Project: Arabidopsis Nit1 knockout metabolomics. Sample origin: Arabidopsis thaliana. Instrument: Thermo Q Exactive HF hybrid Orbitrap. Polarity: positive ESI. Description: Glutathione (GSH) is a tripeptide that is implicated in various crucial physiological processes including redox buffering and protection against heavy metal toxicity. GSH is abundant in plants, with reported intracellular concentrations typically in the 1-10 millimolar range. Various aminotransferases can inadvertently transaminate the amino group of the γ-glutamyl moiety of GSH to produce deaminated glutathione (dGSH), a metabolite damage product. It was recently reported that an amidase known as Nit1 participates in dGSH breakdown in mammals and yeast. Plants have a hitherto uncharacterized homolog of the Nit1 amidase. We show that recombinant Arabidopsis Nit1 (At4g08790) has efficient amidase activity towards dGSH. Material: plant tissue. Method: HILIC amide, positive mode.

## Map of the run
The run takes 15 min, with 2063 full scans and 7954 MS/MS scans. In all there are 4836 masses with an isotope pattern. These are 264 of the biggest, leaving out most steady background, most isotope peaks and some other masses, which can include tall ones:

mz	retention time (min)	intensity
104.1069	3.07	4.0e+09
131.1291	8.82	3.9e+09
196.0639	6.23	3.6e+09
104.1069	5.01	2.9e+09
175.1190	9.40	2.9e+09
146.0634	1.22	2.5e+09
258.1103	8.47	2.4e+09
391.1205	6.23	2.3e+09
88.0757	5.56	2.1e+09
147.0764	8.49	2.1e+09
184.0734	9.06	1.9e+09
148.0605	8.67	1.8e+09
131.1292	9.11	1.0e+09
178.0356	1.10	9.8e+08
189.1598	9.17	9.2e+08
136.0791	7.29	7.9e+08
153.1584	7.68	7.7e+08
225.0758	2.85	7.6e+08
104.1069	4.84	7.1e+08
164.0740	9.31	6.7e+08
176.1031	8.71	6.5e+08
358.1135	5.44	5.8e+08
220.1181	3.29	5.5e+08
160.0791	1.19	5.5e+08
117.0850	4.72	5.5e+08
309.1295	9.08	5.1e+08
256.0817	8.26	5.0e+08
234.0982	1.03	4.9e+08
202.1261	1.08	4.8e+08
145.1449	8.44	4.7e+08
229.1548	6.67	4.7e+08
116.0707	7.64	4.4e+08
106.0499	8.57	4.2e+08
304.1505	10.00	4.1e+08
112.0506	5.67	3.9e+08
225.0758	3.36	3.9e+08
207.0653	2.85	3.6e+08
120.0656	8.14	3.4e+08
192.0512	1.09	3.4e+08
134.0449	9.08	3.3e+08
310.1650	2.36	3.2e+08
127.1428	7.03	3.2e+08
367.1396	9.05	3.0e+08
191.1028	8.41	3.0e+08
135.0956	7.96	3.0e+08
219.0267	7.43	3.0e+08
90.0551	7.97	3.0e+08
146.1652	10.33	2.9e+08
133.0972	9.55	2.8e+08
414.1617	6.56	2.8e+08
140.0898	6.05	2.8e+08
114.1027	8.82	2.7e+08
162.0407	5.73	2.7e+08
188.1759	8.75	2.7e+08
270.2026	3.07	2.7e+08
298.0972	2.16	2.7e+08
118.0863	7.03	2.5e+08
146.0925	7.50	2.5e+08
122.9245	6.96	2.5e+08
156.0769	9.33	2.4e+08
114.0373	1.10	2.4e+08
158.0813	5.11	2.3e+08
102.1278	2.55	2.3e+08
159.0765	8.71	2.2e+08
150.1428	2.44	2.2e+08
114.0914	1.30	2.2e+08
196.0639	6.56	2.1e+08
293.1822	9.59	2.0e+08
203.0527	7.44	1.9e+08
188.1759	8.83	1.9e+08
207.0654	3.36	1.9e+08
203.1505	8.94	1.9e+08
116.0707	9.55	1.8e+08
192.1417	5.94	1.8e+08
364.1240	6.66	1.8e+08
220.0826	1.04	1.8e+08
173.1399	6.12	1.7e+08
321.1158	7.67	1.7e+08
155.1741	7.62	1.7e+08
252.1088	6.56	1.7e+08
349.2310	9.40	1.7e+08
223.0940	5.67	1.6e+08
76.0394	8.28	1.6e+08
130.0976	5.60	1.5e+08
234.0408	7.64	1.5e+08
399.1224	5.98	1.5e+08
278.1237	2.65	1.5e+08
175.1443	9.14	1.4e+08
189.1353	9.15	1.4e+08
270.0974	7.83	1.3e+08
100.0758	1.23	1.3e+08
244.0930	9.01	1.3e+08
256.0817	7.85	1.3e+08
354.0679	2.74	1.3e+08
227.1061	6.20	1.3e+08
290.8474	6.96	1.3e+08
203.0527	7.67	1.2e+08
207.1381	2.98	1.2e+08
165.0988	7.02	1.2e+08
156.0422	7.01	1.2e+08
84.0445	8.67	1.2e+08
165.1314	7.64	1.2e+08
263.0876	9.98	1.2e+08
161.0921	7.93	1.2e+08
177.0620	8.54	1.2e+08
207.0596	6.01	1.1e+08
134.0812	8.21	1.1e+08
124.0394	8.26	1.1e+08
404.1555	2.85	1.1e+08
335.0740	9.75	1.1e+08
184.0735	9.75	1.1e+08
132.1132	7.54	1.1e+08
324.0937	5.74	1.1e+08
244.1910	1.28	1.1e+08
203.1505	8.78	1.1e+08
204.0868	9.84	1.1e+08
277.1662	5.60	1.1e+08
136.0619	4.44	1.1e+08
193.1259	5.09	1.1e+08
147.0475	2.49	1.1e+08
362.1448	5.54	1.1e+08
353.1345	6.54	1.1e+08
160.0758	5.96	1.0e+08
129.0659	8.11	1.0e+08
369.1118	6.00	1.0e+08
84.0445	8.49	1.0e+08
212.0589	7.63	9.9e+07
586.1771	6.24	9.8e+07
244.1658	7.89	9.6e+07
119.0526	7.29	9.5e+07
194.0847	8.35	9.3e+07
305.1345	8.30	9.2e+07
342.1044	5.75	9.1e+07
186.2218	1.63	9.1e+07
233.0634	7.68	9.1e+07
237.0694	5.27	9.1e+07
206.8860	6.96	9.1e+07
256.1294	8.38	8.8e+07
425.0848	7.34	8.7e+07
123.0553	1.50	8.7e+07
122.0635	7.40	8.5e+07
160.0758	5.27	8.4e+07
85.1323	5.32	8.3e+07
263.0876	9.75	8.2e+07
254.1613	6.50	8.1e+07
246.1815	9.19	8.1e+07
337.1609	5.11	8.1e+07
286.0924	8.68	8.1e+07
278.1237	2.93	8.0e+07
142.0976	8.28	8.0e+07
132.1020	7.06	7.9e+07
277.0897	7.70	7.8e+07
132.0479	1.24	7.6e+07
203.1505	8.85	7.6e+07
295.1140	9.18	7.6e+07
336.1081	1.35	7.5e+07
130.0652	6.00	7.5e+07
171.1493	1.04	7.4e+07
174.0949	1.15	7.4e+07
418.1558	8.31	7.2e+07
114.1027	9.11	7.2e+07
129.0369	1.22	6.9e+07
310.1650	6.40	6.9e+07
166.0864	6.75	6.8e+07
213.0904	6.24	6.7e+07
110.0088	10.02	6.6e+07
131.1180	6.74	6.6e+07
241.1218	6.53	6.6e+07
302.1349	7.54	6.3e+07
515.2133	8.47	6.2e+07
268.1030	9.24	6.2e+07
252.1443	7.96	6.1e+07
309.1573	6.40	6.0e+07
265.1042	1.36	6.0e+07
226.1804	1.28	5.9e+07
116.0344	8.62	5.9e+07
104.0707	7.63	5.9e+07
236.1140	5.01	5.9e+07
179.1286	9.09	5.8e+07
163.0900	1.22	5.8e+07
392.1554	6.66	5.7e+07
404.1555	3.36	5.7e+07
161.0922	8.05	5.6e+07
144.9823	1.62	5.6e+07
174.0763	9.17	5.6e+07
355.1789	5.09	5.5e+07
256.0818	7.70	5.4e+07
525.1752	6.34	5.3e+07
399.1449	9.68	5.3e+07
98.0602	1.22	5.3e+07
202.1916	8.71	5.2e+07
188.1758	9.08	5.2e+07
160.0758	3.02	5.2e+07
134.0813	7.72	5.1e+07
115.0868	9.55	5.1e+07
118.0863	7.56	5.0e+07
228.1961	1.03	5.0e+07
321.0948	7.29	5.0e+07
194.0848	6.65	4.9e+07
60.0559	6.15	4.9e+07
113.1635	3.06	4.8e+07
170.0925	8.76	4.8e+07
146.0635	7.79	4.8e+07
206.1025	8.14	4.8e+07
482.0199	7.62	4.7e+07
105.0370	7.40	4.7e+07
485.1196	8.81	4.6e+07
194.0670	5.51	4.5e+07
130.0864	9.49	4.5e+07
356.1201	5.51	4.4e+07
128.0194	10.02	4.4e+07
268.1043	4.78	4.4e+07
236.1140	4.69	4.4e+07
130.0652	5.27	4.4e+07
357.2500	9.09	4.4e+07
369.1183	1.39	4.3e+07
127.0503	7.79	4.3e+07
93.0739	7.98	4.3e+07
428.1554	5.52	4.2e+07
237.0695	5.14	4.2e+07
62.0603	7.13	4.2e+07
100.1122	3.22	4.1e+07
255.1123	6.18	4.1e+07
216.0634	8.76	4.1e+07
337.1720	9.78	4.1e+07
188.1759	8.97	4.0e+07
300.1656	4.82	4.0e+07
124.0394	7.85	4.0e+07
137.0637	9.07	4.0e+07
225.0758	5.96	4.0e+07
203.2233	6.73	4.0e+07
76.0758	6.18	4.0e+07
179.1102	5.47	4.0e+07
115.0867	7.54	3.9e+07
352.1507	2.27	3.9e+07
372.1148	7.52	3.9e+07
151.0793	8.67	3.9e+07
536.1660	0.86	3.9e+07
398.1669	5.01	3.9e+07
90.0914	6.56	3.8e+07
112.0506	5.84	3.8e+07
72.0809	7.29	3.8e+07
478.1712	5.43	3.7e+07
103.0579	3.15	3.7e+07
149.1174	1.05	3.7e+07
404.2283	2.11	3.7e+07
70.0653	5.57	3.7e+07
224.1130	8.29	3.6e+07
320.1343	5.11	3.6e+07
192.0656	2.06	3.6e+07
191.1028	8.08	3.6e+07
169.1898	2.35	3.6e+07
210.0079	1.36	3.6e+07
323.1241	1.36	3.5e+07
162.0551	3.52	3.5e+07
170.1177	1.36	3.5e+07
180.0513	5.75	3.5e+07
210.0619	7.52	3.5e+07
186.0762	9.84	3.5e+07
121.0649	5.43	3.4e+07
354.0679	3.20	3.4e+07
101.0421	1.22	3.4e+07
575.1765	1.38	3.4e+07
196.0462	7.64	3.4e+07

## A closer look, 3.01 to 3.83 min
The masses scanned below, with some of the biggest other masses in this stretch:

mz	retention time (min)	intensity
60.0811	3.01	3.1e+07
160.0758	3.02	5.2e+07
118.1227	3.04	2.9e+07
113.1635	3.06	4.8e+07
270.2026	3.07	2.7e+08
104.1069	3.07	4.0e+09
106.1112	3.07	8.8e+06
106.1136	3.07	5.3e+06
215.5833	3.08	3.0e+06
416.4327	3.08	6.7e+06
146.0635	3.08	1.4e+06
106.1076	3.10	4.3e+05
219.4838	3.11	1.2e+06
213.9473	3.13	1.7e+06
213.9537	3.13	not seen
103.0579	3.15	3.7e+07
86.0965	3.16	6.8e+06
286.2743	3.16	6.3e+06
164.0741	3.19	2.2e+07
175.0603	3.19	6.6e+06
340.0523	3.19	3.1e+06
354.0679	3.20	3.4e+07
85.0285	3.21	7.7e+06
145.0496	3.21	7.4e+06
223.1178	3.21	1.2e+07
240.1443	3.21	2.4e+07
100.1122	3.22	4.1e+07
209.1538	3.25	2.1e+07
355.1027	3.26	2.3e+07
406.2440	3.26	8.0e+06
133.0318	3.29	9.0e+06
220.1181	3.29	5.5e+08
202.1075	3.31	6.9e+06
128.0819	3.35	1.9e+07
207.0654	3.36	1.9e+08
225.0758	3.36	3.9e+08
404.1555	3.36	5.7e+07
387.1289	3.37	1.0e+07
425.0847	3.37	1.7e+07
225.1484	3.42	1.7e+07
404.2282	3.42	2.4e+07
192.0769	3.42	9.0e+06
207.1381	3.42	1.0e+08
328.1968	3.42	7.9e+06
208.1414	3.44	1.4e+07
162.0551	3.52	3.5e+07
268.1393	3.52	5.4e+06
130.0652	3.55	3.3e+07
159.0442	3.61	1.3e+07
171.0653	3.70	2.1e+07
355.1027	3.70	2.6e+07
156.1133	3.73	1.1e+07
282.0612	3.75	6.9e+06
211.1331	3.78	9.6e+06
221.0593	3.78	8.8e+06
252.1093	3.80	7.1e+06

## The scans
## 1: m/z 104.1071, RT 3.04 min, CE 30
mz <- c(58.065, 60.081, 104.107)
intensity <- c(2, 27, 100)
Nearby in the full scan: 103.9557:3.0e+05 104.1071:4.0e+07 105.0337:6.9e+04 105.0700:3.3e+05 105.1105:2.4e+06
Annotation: C5H14NO, seen as [M]+; assigned to Choline, C[N+](C)(C)CCO.
Peak formulas, by exact mass:
  m/z 58.065 C3H8N+ dimethyliminium
  m/z 60.081 C3H10N+ protonated trimethylamine
  m/z 104.107 precursor
Possible structures for C5H14NO [M]+ (probability):
  Choline, C[N+](C)(C)CCO 0.93
  not listed 0.07

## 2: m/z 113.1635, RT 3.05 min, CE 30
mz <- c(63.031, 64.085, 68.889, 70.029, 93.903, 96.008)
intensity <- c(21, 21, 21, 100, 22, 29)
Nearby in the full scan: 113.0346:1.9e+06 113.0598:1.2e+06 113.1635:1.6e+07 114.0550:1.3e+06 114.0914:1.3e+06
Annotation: Unknown.

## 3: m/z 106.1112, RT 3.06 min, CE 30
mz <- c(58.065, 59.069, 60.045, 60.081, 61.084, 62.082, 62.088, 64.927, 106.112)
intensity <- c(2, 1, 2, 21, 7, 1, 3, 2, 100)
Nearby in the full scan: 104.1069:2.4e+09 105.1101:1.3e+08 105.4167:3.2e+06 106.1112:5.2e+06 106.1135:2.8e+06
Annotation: Fragments with one fitting formula: 60.081 C3H10N+.

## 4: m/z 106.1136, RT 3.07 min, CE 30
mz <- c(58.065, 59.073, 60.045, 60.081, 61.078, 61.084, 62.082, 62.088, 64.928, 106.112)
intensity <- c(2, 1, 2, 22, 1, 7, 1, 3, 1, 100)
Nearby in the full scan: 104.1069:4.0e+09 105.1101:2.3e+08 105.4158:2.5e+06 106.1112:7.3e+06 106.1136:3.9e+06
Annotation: Unassigned.

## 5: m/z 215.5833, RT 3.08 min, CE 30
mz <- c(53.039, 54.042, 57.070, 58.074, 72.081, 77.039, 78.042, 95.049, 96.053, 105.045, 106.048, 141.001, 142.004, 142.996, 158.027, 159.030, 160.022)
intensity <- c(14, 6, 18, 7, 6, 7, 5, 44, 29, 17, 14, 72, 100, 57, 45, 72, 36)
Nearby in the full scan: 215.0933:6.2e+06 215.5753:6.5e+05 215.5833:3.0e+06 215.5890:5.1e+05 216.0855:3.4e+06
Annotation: Unknown. The spectrum may be mixed.

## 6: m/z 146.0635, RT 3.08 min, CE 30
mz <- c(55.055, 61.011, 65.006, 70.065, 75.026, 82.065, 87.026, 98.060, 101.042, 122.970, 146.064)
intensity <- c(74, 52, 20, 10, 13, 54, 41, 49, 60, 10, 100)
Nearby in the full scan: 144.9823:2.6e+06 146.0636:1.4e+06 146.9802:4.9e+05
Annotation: The ion is C6H12NOS+.
Peak formulas, by exact mass:
  m/z 55.055 C4H7+ (C2H5NOS lost)
  m/z 61.011 C2H5S+ (C4H7NO lost)
  m/z 65.006 CH5OS+ (C5H7N lost)
  m/z 70.065 C4H8N+ (C2H4OS lost)
  m/z 75.026 C3H7S+ (C3H5NO lost)
  m/z 82.065 C5H8N+ (CH4OS lost)
  m/z 87.026 C4H7S+ (C2H5NO lost)
  m/z 98.060 C5H8NO+ (CH4S lost)
  m/z 101.042 C5H9S+ (CH3NO lost)
  m/z 146.064 precursor

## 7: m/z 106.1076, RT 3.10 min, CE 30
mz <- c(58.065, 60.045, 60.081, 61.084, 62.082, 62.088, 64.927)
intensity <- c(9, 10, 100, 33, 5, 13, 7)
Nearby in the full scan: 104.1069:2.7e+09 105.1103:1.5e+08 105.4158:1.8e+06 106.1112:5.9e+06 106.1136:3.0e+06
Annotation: Unassigned. The spectrum may be mixed.

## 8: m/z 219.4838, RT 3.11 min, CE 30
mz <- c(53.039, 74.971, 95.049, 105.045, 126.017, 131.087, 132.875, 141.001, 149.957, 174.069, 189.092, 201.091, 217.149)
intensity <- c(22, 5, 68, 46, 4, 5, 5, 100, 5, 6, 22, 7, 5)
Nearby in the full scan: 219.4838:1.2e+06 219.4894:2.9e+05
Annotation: No annotation.

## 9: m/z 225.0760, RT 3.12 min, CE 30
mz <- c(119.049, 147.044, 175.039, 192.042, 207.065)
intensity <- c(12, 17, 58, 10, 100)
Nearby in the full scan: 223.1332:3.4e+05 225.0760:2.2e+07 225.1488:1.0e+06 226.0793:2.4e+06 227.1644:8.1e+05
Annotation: Level 2: Sinapic acid | C11H12O5 | [M+H]+ | COc1cc(C=CC(=O)O)cc(OC)c1O Isomers are not excluded.
Peak formulas, by exact mass:
  m/z 119.049 C8H7O+
  m/z 147.044 C9H7O2+ coumaroyl acylium
  m/z 175.039 C10H7O3+
  m/z 192.042 C10H8O4+•
  m/z 207.065 C11H11O4+ (H2O lost)

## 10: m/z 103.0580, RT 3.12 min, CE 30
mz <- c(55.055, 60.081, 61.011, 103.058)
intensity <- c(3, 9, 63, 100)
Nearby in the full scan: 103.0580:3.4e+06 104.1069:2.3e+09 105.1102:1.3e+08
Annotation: Best ion formula, uncertain: C5H11S+.
Peak formulas, by exact mass:
  m/z 55.055 C4H7+ (CH4S lost)
  m/z 61.011 C2H5S+ (C3H6 lost)
  m/z 103.058 precursor

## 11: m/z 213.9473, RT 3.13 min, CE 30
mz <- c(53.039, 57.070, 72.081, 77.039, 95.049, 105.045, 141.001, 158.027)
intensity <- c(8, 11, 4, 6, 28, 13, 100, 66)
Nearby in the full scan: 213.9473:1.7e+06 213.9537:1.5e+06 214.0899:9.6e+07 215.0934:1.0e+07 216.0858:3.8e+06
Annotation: Unknown. The spectrum may be mixed.

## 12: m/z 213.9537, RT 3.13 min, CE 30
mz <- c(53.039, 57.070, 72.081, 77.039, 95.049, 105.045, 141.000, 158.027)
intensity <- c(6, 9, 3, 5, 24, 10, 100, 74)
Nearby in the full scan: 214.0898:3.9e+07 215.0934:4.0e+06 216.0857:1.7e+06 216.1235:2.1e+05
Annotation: No annotation.

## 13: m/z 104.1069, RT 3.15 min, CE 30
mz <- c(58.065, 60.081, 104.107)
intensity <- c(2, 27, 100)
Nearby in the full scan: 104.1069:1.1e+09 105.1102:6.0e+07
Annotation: C5H14NO, seen as [M]+; assigned to Choline, C[N+](C)(C)CCO.
Peak formulas, by exact mass:
  m/z 58.065 C3H8N+ dimethyliminium
  m/z 60.081 C3H10N+ protonated trimethylamine
  m/z 104.107 precursor
Possible structures for C5H14NO [M]+ (probability):
  Choline, C[N+](C)(C)CCO 0.93
  not listed 0.07

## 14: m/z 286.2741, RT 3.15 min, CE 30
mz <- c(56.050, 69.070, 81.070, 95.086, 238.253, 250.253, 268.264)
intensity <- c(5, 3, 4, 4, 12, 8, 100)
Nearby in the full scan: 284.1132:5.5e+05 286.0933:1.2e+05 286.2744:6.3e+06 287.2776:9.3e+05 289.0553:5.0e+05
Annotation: Likely formula C17H35NO2 ([M+H]+, ion C17H36NO2+).
Peak formulas, by exact mass:
  m/z 56.050 C3H6N+
  m/z 238.253 C16H32N+ (CH4O2 lost)
  m/z 250.253 C17H32N+ (2 H2O lost)
  m/z 268.264 C17H34NO+ (H2O lost)

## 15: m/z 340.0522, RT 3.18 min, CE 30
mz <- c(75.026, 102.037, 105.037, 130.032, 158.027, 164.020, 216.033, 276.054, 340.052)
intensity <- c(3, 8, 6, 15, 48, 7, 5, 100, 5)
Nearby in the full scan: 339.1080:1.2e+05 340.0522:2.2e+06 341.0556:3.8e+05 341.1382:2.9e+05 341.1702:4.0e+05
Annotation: Formula candidates: C11H18NO7S2+, score 0.35.

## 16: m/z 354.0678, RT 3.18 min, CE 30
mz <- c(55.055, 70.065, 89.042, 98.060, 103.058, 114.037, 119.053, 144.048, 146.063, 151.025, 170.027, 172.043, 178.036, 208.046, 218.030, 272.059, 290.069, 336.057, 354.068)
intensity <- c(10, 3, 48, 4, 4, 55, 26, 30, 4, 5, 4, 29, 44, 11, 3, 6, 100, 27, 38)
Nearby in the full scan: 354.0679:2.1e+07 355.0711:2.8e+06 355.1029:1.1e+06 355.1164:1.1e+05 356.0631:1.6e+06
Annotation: Formula candidates: C12H20NO7S2+, score 0.67. Under C12H20NO7S2+: fragments: 336.057 C12H18NO6S2+, 290.069 C11H16NO6S+, 272.059 C11H14NO5S+, 172.043 C7H10NO2S+, 144.048 C6H10NOS+, 119.053 C5H11OS+, 114.037 C5H8NS+, 89.042 C4H9S+, 55.055 C4H7+. Losses from the precursor: H2O to 336.057, C6H8O6 to 178.036.

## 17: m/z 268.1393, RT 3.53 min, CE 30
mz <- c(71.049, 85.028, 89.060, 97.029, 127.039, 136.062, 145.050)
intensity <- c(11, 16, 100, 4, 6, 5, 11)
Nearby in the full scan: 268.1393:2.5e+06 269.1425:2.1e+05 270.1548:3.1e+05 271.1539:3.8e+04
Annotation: Likely formula C10H18O7 ([M+NH4]+, ion C10H22NO7+).
Peak formulas, by exact mass:
  m/z 71.049 C4H7O+
  m/z 85.028 C4H5O2+
  m/z 89.060 C4H9O2+
  m/z 127.039 C6H7O3+
  m/z 145.050 C6H9O4+
Possible structures for C10H18O7 [M+NH4]+ (probability):
  CC(=O)CCOC1OC(CO)C(O)C(O)C1O (in silico) 0.05
  3,4-epoxybutyl-alpha-glucopyranoside, OCC1OC(OCCC2CO2)C(O)C(O)C1O 0.04
  CC(=O)C(C)OC1OC(CO)C(O)C(O)C1O (in silico) 0.03
  not listed 0.88

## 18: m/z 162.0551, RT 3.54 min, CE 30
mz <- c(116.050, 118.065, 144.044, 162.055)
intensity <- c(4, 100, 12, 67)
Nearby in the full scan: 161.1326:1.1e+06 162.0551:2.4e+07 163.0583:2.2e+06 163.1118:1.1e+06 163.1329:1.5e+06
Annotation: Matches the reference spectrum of Indole-3-carboxylic acid. Formula C9H7NO2, ion [M+H]+, structure O=C(O)c1c[nH]c2ccccc12. Regioisomers cannot be ruled out by MS2.
Peak formulas, by exact mass:
  m/z 116.050 C8H6N+ (CH2O2 lost)
  m/z 118.065 C8H8N+ (CO2 lost)
  m/z 144.044 C9H6NO+ (H2O lost)
  m/z 162.055 precursor

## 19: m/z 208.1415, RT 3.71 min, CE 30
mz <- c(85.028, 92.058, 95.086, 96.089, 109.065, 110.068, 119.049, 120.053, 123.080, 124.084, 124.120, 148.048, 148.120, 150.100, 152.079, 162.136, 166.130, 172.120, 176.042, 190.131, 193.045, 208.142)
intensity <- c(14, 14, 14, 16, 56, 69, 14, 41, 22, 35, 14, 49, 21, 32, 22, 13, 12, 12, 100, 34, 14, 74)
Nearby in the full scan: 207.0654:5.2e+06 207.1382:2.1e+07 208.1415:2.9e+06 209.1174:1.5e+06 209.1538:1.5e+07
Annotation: The ion is C13H19O2+. What was isolated is the M+1 isotope of that ion.

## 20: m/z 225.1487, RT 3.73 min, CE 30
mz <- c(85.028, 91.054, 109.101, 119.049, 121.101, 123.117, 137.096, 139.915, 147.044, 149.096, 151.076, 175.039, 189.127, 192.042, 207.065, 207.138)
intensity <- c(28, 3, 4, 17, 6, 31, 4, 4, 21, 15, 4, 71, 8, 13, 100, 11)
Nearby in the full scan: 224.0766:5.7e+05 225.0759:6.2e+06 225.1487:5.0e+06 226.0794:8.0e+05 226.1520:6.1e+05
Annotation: Likely formula C13H20O3 ([M+H]+, ion C13H21O3+). Some main peaks are unassigned, so the spectrum may be mixed. The spectrum may be mixed.

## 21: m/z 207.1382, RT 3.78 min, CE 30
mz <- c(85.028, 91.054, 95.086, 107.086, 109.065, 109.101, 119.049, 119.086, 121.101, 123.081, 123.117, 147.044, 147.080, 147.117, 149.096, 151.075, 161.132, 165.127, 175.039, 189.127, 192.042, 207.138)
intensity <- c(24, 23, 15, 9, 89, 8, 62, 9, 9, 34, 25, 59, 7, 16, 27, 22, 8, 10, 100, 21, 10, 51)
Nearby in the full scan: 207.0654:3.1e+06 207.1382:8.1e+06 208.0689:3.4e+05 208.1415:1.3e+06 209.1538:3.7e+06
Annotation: The ion is C13H19O2+.
Peak formulas, by exact mass:
  m/z 85.028 C4H5O2+
  m/z 91.054 C7H7+
  m/z 95.086 C7H11+
  m/z 107.086 C8H11+
  m/z 109.065 C7H9O+ (C6H10O lost)
  m/z 109.101 C8H13+ (C5H6O2 lost)
  m/z 119.049 C8H7O+ (C5H12O lost)
  m/z 119.086 C9H11+ (C4H8O2 lost)
  m/z 121.101 C9H13+ (C4H6O2 lost)
  m/z 123.081 C8H11O+ (C5H8O lost)
  m/z 123.117 C9H15+ (C4H4O2 lost)
  m/z 147.080 C10H11O+ (C3H8O lost)
  m/z 147.117 C11H15+ (C2H4O2 lost)
  m/z 149.096 C10H13O+ (C3H6O lost)
  m/z 151.075 C9H11O2+ (C4H8 lost)
  m/z 161.132 C12H17+ (CH2O2 lost)
  m/z 165.127 C11H17O+ (C2H2O lost)
  m/z 189.127 C13H17O+ (H2O lost)
  m/z 207.138 precursor
Possible structures for C13H18O2 [M+H]+ (probability):
  3,5,5-trimethyl-4-[(E)-3-oxobut-1-enyl]cyclohex-2-en-1-one, CC(=O)C=CC1C(C)=CC(=O)CC1(C)C 0.08
  4-Oxo-b-ionone, CC(=O)C=CC1=C(C)C(=O)CCC1(C)C 0.03
  not listed 0.89

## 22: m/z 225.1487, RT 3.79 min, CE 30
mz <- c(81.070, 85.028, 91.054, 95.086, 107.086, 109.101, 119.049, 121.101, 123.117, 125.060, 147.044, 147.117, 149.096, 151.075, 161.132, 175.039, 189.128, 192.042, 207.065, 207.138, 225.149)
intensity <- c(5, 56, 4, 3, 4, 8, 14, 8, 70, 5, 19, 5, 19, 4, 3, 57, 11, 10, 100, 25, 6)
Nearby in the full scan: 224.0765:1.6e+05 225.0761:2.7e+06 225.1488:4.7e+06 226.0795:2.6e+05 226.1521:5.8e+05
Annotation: Likely formula C13H20O3 ([M+H]+, ion C13H21O3+).
Peak formulas, by exact mass:
  m/z 81.070 C6H9+
  m/z 85.028 C4H5O2+
  m/z 91.054 C7H7+
  m/z 107.086 C8H11+
  m/z 109.101 C8H13+
  m/z 119.049 C8H7O+
  m/z 121.101 C9H13+
  m/z 123.117 C9H15+
  m/z 125.060 C7H9O2+
  m/z 147.117 C11H15+ (C2H6O3 lost)
  m/z 149.096 C10H13O+ (C3H8O2 lost)
  m/z 189.128 C13H17O+ (2 H2O lost)
  m/z 207.138 C13H19O2+ (H2O lost)
  m/z 225.149 precursor

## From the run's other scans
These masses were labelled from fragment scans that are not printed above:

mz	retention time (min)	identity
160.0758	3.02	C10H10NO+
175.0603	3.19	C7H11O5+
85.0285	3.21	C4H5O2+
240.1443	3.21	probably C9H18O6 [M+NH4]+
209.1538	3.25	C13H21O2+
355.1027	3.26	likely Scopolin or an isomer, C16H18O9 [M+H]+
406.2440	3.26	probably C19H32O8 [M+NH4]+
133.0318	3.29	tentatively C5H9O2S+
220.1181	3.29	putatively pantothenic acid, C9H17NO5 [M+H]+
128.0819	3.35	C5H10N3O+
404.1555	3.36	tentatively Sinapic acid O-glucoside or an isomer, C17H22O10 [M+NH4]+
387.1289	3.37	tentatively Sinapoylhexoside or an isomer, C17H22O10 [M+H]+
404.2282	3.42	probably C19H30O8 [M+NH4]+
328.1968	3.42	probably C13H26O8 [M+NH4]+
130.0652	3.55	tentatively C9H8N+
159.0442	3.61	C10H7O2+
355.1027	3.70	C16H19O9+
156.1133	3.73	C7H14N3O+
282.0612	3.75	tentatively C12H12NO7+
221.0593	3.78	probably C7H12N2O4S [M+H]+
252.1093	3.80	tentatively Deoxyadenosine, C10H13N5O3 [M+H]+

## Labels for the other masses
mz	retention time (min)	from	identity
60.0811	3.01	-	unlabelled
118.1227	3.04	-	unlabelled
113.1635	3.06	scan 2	unlabelled
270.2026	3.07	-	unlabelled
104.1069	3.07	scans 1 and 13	Choline, C5H14NO [M]+
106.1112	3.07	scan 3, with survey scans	probably an isotope peak of 104.1069
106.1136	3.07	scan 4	unlabelled
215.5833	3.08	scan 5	unlabelled
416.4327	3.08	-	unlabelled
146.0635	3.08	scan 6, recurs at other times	C6H12NOS+ (perhaps background, or a peak's tail)
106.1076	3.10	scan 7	unlabelled
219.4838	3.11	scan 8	unlabelled
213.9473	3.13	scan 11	unlabelled
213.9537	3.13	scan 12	unlabelled
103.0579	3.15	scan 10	tentatively C5H11S+
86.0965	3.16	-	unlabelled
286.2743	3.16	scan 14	probably C17H35NO2 [M+H]+
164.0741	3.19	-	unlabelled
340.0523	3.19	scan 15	unlabelled
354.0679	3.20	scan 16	unlabelled
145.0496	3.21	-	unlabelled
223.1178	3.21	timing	probably [M+H]+ of the molecule that gives 240.1443 (C9H18O6)
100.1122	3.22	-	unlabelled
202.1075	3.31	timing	probably [M+H-H2O]+ of the molecule that gives 220.1181 (putatively pantothenic acid)
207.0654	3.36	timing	probably [M+H-H2O]+ of the molecule that gives 225.0758 (putatively Sinapic acid)
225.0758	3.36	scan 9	putatively Sinapic acid, C11H12O5 [M+H]+
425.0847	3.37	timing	probably [M+K]+ of the molecule that gives 404.1555 (tentatively Sinapic acid O-glucoside or an isomer)
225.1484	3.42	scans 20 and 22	probably C13H20O3 [M+H]+ (the spectrum may be mixed)
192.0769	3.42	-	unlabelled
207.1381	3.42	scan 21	C13H19O2+
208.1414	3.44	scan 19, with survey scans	probably an isotope peak of 207.1381
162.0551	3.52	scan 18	putatively Indole-3-carboxylic acid, C9H7NO2 [M+H]+
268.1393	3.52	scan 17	probably C10H18O7 [M+NH4]+
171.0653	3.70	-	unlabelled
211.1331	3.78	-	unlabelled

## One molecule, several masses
- At 3.21 min, 2 masses probably come from one molecule, C9H18O6: 240.1443 [M+NH4]+ and 223.1178 [M+H]+.
- At 3.29 min, 2 masses probably come from one molecule, putatively pantothenic acid (C9H17NO5): 220.1181 [M+H]+ and 202.1075 [M+H-H2O]+.
- At 3.36 min, 2 masses probably come from one molecule, putatively Sinapic acid (C11H12O5): 225.0758 [M+H]+ and 207.0654 [M+H-H2O]+.
- At 3.36 min, 2 masses probably come from one molecule, tentatively Sinapic acid O-glucoside or an isomer (C17H22O10): 404.1555 [M+NH4]+ and 425.0847 [M+K]+.